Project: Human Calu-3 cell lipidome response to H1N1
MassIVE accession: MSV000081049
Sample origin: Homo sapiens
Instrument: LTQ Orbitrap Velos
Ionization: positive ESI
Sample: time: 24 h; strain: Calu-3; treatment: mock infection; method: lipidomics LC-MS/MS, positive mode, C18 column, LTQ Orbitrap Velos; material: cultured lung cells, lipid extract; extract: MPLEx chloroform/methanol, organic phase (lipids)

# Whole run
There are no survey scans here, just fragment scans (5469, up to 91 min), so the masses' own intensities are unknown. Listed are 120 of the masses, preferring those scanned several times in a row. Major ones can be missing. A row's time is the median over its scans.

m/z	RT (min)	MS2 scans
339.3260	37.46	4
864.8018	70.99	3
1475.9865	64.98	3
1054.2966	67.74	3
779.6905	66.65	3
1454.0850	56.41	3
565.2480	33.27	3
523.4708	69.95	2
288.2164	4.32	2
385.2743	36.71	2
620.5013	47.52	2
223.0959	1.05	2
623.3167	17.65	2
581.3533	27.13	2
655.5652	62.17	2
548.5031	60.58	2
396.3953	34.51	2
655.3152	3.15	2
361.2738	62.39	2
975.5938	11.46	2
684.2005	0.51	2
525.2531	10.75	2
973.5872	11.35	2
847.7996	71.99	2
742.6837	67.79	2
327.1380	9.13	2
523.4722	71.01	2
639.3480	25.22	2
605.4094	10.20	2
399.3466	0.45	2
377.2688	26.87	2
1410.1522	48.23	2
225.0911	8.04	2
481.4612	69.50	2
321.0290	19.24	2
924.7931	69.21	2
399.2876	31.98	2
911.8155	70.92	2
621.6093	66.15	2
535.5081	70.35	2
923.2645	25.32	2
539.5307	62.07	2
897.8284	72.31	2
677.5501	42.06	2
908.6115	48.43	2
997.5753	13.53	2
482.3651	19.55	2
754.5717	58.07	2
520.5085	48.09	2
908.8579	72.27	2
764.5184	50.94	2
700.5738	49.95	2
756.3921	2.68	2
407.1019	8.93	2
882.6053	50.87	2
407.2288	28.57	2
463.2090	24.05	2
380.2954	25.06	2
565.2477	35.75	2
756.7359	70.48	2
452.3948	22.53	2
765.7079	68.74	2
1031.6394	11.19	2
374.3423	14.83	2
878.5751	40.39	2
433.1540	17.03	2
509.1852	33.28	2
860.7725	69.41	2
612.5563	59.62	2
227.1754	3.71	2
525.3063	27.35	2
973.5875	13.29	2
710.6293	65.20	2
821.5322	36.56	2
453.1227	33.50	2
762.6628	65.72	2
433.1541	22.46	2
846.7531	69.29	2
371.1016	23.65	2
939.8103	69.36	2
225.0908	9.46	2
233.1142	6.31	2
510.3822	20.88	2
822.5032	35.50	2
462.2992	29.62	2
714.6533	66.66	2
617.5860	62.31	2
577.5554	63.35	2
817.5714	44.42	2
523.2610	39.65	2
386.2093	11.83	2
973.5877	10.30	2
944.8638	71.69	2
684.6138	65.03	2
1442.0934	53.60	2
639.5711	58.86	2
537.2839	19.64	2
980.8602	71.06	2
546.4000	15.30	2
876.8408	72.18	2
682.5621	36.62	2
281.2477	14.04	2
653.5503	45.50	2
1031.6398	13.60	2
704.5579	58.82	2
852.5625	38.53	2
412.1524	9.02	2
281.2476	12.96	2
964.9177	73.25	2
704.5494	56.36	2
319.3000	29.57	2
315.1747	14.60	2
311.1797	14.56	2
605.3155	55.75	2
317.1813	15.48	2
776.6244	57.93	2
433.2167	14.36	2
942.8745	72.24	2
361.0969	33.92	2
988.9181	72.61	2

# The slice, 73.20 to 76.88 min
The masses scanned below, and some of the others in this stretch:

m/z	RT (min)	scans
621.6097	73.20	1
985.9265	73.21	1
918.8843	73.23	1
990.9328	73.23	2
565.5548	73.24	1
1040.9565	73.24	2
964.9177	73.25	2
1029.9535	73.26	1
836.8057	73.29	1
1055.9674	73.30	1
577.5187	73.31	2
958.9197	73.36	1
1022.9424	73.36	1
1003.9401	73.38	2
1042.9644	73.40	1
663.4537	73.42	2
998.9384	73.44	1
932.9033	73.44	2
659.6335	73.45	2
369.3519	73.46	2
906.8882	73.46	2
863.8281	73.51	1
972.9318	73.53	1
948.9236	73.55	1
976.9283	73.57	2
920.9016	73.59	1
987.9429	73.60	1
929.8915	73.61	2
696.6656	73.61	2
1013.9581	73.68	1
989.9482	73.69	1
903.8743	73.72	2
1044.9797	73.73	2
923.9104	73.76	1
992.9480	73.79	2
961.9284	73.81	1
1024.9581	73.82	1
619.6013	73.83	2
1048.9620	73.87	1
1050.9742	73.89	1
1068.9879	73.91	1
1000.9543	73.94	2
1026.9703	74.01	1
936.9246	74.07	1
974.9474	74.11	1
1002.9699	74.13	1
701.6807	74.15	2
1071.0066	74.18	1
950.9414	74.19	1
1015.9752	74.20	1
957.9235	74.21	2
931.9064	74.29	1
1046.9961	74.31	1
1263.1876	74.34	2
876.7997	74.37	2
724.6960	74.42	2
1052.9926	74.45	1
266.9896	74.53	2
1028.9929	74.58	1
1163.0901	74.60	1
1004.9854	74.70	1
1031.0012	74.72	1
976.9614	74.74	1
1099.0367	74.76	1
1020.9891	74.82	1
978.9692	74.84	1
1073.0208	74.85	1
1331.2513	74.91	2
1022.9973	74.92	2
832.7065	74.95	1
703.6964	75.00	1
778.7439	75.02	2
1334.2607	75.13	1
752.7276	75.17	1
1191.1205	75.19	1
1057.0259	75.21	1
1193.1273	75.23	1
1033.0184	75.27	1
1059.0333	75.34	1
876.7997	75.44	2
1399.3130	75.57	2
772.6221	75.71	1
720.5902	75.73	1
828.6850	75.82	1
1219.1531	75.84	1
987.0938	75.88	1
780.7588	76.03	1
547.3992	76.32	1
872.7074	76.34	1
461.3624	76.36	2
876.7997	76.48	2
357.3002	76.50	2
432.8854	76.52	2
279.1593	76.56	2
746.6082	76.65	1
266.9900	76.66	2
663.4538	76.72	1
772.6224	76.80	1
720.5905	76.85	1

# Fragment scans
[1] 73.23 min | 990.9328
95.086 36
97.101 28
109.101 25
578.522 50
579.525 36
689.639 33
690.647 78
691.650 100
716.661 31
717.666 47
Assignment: Low-mass fragments fit 109.101 C8H13+, 97.101 C7H13+, 95.086 C7H11+. Formula: undetermined. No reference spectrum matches.

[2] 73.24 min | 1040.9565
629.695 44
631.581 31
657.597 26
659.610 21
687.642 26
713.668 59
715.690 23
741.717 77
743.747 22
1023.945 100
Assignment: Tentative composition C67H126NO6+.

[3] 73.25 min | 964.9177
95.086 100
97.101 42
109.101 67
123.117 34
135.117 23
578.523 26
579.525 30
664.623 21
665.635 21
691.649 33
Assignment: Low-mass fragments fit 135.117 C10H15+, 123.117 C9H15+, 109.101 C8H13+, 97.101 C7H13+, 95.086 C7H11+. Formula: undetermined. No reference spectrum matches.

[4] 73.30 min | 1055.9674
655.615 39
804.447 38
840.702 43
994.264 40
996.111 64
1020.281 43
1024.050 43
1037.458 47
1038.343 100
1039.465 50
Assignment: Tentative composition C67H127N2O6+. Another ion of the same compound would help confirm this.

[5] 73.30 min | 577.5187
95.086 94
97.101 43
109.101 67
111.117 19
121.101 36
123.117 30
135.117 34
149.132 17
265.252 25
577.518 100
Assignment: The ion is C37H69O4+. Likely class: Glycerolipids.
Fragment ions:
- 95.086 C7H11+
- 97.101 C7H13+
- 109.101 C8H13+
- 111.117 C8H15+
- 121.101 C9H13+
- 123.117 C9H15+
- 135.117 C10H15+
- 149.132 C11H17+
- 265.252 C18H33O+
- 577.518 C37H69O4+ precursor

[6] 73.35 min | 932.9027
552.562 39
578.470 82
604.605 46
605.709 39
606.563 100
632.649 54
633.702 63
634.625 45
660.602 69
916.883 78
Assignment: Tentative composition C60H118NO5+. A better scan would help confirm this.

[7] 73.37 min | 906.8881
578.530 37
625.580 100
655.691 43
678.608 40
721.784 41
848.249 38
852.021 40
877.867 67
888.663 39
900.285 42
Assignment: Tentative composition C58H116NO5+. A better scan would help confirm this.

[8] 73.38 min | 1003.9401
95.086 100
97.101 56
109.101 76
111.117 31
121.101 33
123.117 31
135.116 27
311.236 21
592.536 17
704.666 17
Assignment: Tentative composition C64H124NO6+.

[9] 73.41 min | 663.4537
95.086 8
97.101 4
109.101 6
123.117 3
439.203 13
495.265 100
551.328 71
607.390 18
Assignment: Likely Tris(2,4-di-tert-butylphenyl)phosphate, CC(C)(C)c1ccc(OP(=O)(Oc2ccc(C(C)(C)C)cc2C(C)(C)C)Oc2ccc(C(C)(C)C)cc2C(C)(C)C)c(C(C)(C)C)c1 (C42H63O4P, [M+H]+). Likely class: Organic phosphoric acids and derivatives.
Fragment ions:
- 95.086 C7H11+
- 97.101 C7H13+
- 109.101 C8H13+
- 439.203 C26H32O4P+
- 495.265 C30H40O4P+ (loss of C12H24)
- 551.328 C34H48O4P+ (loss of C8H16)
- 607.390 C38H56O4P+ (loss of C4H8)
Possible structures for C42H63O4P [M+H]+ (probability):
- Tris(2,4-di-tert-butylphenyl)phosphate, CC(C)(C)c1ccc(OP(=O)(Oc2ccc(C(C)(C)C)cc2C(C)(C)C)Oc2ccc(C(C)(C)C)cc2C(C)(C)C)c(C(C)(C)C)c1: 0.79
- tris(3,5-ditert-butylphenyl) phosphate, CC(C)(C)c1cc(OP(=O)(Oc2cc(C(C)(C)C)cc(C(C)(C)C)c2)Oc2cc(C(C)(C)C)cc(C(C)(C)C)c2)cc(C(C)(C)C)c1: 0.04
- something else: 0.17

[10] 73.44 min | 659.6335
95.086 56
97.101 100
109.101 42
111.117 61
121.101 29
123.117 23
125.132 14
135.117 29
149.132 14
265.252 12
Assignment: Candidate ion formulas, none certain: C44H83O3+, score 0.84. Assuming C44H83O3+: fragment formulas: 265.252 C18H33O+, 149.132 C11H17+, 135.117 C10H15+, 125.132 C9H17+, 123.117 C9H15+, 121.101 C9H13+, 111.117 C8H15+, 109.101 C8H13+, 97.101 C7H13+, 95.086 C7H11+. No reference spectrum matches.

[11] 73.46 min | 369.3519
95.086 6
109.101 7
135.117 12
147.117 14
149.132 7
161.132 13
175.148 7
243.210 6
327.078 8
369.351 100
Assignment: The ion is C27H45+. Likely class: Steroids and steroid derivatives.
Fragment ions:
- 95.086 C7H11+
- 109.101 C8H13+
- 135.117 C10H15+
- 147.117 C11H15+
- 149.132 C11H17+
- 161.132 C12H17+
- 175.148 C13H19+ (loss of C14H26)
- 243.210 C18H27+ (loss of C9H18)
- 369.351 C27H45+ precursor

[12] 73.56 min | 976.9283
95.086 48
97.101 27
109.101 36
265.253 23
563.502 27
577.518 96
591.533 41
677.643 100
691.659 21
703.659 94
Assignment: Lipid: TG 59:1 (C62H118O6, [M+NH4]+).
Fragment ions:
- 95.086 C7H11+
- 97.101 C7H13+
- 109.101 C8H13+
- 265.253 C18H33O+
- 563.502 C36H67O4+
- 577.518 C37H69O4+
- 591.533 C38H71O4+
- 677.643 C44H85O4+
- 691.659 C45H87O4+
- 703.659 C46H87O4+

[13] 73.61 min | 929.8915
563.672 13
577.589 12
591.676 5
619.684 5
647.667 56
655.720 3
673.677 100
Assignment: Tentative composition C61H117O5+. A better scan would help confirm this.

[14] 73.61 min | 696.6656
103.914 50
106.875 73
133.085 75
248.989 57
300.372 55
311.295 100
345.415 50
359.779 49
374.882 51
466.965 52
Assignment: Tentative composition C47H86NO2+. A better scan would help confirm this.

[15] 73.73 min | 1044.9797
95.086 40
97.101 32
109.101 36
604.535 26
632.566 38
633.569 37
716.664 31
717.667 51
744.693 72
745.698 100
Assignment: Tentative composition C67H128NO6+. The selected precursor is its M+2 isotope peak.

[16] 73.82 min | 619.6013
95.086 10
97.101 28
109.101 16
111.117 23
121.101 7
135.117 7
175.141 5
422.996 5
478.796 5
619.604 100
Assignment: Tentative composition C41H79O3+.
Fragment ions:
- 95.086 C7H11+
- 97.101 C7H13+
- 109.101 C8H13+
- 111.117 C8H15+
- 121.101 C9H13+
- 135.117 C10H15+
- 619.604 C41H79O3+ precursor

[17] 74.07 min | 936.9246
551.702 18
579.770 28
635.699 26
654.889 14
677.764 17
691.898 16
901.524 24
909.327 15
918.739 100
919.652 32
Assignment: Tentative composition C60H120NO5+. The selected precursor is its M+2 isotope peak.

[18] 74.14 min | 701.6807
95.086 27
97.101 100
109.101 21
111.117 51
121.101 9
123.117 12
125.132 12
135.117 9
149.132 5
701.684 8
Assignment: Candidate ion formulas, none certain: C47H89O3+, score 0.89. Top candidate: [M+H]+ of C47H88O3. Assuming C47H89O3+: fragments: 149.132 C11H17+, 135.117 C10H15+, 125.132 C9H17+, 123.117 C9H15+, 121.101 C9H13+, 111.117 C8H15+, 109.101 C8H13+, 97.101 C7H13+, 95.086 C7H11+. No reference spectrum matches.

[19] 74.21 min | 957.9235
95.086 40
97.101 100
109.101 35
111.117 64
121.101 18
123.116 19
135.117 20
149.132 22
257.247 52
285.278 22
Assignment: Tentative composition C63H121O5+.
Fragment ions:
- 95.086 C7H11+
- 97.101 C7H13+
- 109.101 C8H13+
- 111.117 C8H15+
- 121.101 C9H13+
- 123.116 C9H15+
- 135.117 C10H15+
- 149.132 C11H17+
- 257.247 C16H33O2+
- 285.278 C18H37O2+

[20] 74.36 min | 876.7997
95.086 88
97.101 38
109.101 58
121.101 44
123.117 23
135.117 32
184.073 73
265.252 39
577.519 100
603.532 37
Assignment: Lipid: TG 52:2 (C55H102O6, [M+NH4]+).
Fragment ions:
- 95.086 C7H11+
- 97.101 C7H13+
- 109.101 C8H13+
- 121.101 C9H13+
- 123.117 C9H15+
- 135.117 C10H15+
- 265.252 C18H33O+
- 577.519 C37H69O4+

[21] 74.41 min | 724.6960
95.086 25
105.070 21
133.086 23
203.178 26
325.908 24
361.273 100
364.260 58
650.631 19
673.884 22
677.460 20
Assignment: Tentative composition C49H90NO2+. A better scan would help confirm this.

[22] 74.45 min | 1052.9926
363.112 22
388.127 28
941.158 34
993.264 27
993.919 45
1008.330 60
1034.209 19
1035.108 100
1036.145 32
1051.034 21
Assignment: Tentative composition C69H130NO5+. Another ion of the same compound would help confirm this.

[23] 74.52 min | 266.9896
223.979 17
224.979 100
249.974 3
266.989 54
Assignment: Reads as inorganic or metal-containing ion.

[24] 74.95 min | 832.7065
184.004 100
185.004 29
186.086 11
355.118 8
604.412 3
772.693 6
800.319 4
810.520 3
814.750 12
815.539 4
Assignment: Tentative composition C48H97NO7P+. The selected precursor is its M+2 isotope peak.

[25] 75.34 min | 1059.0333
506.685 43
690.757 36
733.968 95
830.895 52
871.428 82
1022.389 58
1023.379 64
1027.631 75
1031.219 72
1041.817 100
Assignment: Tentative composition C69H134NO5+. The selected precursor is its M+2 isotope peak.

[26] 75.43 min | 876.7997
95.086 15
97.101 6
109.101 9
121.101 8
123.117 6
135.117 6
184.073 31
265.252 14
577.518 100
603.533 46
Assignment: triacylglycerol; TG 52:2; C55H102O6; [M+NH4]+.
Fragment ions:
- 95.086 C7H11+
- 97.101 C7H13+
- 109.101 C8H13+
- 121.101 C9H13+
- 123.117 C9H15+
- 135.117 C10H15+
- 265.252 C18H33O+
- 577.518 C37H69O4+
- 603.533 C39H71O4+

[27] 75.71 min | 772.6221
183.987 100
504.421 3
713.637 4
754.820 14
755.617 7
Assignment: Tentative composition C44H87NO7P+.

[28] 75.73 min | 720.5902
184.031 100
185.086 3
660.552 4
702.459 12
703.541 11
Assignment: Tentative composition C40H83NO7P+.

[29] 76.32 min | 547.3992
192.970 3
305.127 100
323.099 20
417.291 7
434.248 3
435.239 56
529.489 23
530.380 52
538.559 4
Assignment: The ion is C33H55O6+. A better scan would help confirm this. Much of the strong signal is not assigned to this ion.

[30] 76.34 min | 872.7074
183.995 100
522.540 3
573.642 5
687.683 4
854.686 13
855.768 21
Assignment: A weak lead: PC 42:1, C50H98NO8P, [M+H]+. A better scan would help confirm this.

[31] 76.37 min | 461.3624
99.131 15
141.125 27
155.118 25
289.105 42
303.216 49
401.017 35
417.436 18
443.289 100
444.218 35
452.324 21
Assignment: Tentative composition C29H49O4+. A better scan would help confirm this. Much of the strong signal is not assigned to this ion.

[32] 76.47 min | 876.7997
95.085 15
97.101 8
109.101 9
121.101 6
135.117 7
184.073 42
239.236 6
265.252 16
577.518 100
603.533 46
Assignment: triacylglycerol; TG 52:2; C55H102O6; [M+NH4]+.
Fragment ions:
- 95.085 C7H11+
- 97.101 C7H13+
- 109.101 C8H13+
- 121.101 C9H13+
- 135.117 C10H15+
- 265.252 C18H33O+
- 577.518 C37H69O4+
- 603.533 C39H71O4+

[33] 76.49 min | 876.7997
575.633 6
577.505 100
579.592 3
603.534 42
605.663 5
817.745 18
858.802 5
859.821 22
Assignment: The ion is C55H106NO6+. Likely class: Glycerolipids.
Fragment ions:
- 577.505 C36H67NO4+•
- 603.534 C39H71O4+

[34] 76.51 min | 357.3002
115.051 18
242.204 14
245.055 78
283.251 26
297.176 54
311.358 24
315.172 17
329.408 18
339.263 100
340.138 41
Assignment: The ion is C21H41O4+. A better scan would help confirm this. Much of the strong signal is not assigned to this ion.

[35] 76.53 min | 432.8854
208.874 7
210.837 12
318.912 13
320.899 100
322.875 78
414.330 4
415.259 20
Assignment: Reads as inorganic or metal-containing ion. A better scan would help confirm this.

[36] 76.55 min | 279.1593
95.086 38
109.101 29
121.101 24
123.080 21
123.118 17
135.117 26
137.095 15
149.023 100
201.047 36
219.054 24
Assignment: C16H23O4+; most likely C16H22O4 as [M+H]+. No structure assigned. Likely class: Benzene and substituted derivatives.
Fragment ions:
- 95.086 C7H11+ (loss of C9H12O4)
- 109.101 C8H13+ (loss of C8H10O4)
- 121.101 C9H13+ (loss of C7H10O4)
- 123.080 C8H11O+ (loss of C8H12O3)
- 135.117 C10H15+ (loss of C6H8O4)
- 137.095 C9H13O+ (loss of C7H10O3)
- 149.023 C8H5O3+ (loss of C8H18O)

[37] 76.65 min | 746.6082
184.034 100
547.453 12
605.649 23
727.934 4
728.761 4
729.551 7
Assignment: Tentative composition C42H85NO7P+. A better scan would help confirm this. Much of the strong signal is not assigned to this ion.

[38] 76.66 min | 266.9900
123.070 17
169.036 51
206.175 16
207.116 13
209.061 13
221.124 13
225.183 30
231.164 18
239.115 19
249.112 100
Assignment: Reads as inorganic or metal-containing ion. A better scan would help confirm this.

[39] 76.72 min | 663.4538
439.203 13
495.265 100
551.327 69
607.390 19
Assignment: Likely Tris(2,4-di-tert-butylphenyl)phosphate, CC(C)(C)c1ccc(OP(=O)(Oc2ccc(C(C)(C)C)cc2C(C)(C)C)Oc2ccc(C(C)(C)C)cc2C(C)(C)C)c(C(C)(C)C)c1 (C42H63O4P, [M+H]+). Likely class: Organic phosphoric acids and derivatives.
Fragment ions:
- 439.203 C26H32O4P+
- 495.265 C30H40O4P+ (loss of C12H24)
- 551.327 C34H48O4P+ (loss of C8H16)
- 607.390 C38H56O4P+ (loss of C4H8)
Possible structures for C42H63O4P [M+H]+ (probability):
- Tris(2,4-di-tert-butylphenyl)phosphate, CC(C)(C)c1ccc(OP(=O)(Oc2ccc(C(C)(C)C)cc2C(C)(C)C)Oc2ccc(C(C)(C)C)cc2C(C)(C)C)c(C(C)(C)C)c1: 0.80
- tris(3,5-ditert-butylphenyl) phosphate, CC(C)(C)c1cc(OP(=O)(Oc2cc(C(C)(C)C)cc(C(C)(C)C)c2)Oc2cc(C(C)(C)C)cc(C(C)(C)C)c2)cc(C(C)(C)C)c1: 0.04
- something else: 0.16

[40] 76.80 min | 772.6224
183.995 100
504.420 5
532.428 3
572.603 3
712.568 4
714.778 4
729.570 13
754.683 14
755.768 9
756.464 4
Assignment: Tentative composition C44H87NO7P+.

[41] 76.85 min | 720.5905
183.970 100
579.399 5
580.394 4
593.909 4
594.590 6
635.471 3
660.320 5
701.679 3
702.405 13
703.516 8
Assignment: Tentative composition C40H83NO7P+. Much of the strong signal is not assigned to this ion.

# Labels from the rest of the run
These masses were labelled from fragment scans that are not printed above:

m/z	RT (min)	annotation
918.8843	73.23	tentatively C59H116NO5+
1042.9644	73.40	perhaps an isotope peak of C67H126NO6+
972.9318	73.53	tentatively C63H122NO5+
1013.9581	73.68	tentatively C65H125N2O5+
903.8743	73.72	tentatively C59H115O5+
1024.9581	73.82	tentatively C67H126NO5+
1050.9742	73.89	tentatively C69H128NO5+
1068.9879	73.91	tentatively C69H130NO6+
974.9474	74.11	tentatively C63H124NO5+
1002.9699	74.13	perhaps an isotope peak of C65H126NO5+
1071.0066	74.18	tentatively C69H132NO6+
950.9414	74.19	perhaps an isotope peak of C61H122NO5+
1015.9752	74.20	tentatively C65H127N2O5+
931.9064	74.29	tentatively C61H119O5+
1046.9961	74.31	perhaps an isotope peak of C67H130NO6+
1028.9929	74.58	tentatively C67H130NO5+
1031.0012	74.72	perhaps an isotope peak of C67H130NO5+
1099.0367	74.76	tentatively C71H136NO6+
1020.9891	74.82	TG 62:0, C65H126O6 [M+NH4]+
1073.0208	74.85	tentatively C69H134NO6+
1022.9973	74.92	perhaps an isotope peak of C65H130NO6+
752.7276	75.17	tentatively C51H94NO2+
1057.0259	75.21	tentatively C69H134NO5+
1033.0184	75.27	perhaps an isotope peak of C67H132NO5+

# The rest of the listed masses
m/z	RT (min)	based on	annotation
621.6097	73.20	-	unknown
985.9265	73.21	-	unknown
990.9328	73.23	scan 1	unknown
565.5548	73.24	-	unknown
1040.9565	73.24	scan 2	tentatively C67H126NO6+
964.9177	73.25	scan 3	unknown
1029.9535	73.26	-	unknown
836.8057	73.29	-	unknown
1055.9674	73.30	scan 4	tentatively C67H127N2O6+
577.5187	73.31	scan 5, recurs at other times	C37H69O4+ (perhaps background, or a peak's tail)
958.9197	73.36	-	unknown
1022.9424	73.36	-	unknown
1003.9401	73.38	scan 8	perhaps an isotope peak of C64H124NO6+
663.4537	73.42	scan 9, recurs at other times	likely Tris(2,4-di-tert-butylphenyl)phosphate, C42H63O4P [M+H]+, usually a lab contaminant (perhaps background, or a peak's tail)
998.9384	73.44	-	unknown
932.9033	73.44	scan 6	tentatively C60H118NO5+
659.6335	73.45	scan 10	unknown
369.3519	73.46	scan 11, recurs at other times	C27H45+ (perhaps background, or a peak's tail)
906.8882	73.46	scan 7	tentatively C58H116NO5+
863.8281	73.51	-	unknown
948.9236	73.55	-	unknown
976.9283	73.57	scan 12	TG 59:1, C62H118O6 [M+NH4]+
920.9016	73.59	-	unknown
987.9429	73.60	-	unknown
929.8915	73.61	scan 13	tentatively C61H117O5+
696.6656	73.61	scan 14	tentatively C47H86NO2+
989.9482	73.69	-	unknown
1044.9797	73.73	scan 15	perhaps an isotope peak of C67H128NO6+
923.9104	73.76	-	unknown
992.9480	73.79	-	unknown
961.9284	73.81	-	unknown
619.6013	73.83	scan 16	tentatively C41H79O3+
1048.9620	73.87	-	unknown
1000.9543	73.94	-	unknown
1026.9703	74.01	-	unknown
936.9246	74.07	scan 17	perhaps an isotope peak of C60H120NO5+
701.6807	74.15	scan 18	unknown
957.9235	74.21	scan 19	tentatively C63H121O5+
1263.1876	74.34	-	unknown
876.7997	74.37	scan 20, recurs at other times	TG 52:2, C55H102O6 [M+NH4]+ (perhaps background, or a peak's tail)
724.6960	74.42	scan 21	tentatively C49H90NO2+
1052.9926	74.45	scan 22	tentatively C69H130NO5+
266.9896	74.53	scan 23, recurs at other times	probably an inorganic or metal-containing ion (perhaps background, or a peak's tail)
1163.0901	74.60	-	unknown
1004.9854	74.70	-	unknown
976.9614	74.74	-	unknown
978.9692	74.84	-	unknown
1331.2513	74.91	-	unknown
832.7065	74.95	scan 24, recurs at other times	perhaps an isotope peak of C48H97NO7P+ (perhaps background, or a peak's tail)
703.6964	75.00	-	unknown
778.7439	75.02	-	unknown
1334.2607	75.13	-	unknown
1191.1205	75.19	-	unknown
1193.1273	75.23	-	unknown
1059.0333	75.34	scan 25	perhaps an isotope peak of C69H134NO5+
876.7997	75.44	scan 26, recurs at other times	TG 52:2, C55H102O6 [M+NH4]+ (perhaps background, or a peak's tail)
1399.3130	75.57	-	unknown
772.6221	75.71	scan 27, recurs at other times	tentatively C44H87NO7P+ (perhaps background, or a peak's tail)
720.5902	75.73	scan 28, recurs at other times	tentatively C40H83NO7P+ (perhaps background, or a peak's tail)
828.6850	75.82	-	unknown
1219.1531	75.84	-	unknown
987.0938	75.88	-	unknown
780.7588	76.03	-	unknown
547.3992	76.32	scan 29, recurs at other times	probably C33H55O6+ (the spectrum may be mixed) (perhaps background, or a peak's tail)
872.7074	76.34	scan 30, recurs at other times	tentatively PC 42:1, C50H98NO8P [M+H]+ (perhaps background, or a peak's tail)
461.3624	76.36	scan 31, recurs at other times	tentatively C29H49O4+ (the spectrum may be mixed) (perhaps background, or a peak's tail)
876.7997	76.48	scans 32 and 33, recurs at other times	TG 52:2, C55H102O6 [M+NH4]+ (perhaps background, or a peak's tail)
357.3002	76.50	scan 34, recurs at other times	probably C21H41O4+ (the spectrum may be mixed) (perhaps background, or a peak's tail)
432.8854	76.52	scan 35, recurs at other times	probably an inorganic or metal-containing ion (perhaps background, or a peak's tail)
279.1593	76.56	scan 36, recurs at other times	probably C16H22O4 [M+H]+ (perhaps background, or a peak's tail)
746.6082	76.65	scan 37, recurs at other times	tentatively C42H85NO7P+ (the spectrum may be mixed) (perhaps background, or a peak's tail)
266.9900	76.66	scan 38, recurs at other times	probably an inorganic or metal-containing ion (perhaps background, or a peak's tail)
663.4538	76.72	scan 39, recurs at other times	likely Tris(2,4-di-tert-butylphenyl)phosphate, C42H63O4P [M+H]+, usually a lab contaminant (perhaps background, or a peak's tail)
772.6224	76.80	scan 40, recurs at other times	tentatively C44H87NO7P+ (perhaps background, or a peak's tail)
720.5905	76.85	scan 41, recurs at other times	tentatively C40H83NO7P+ (the spectrum may be mixed) (perhaps background, or a peak's tail)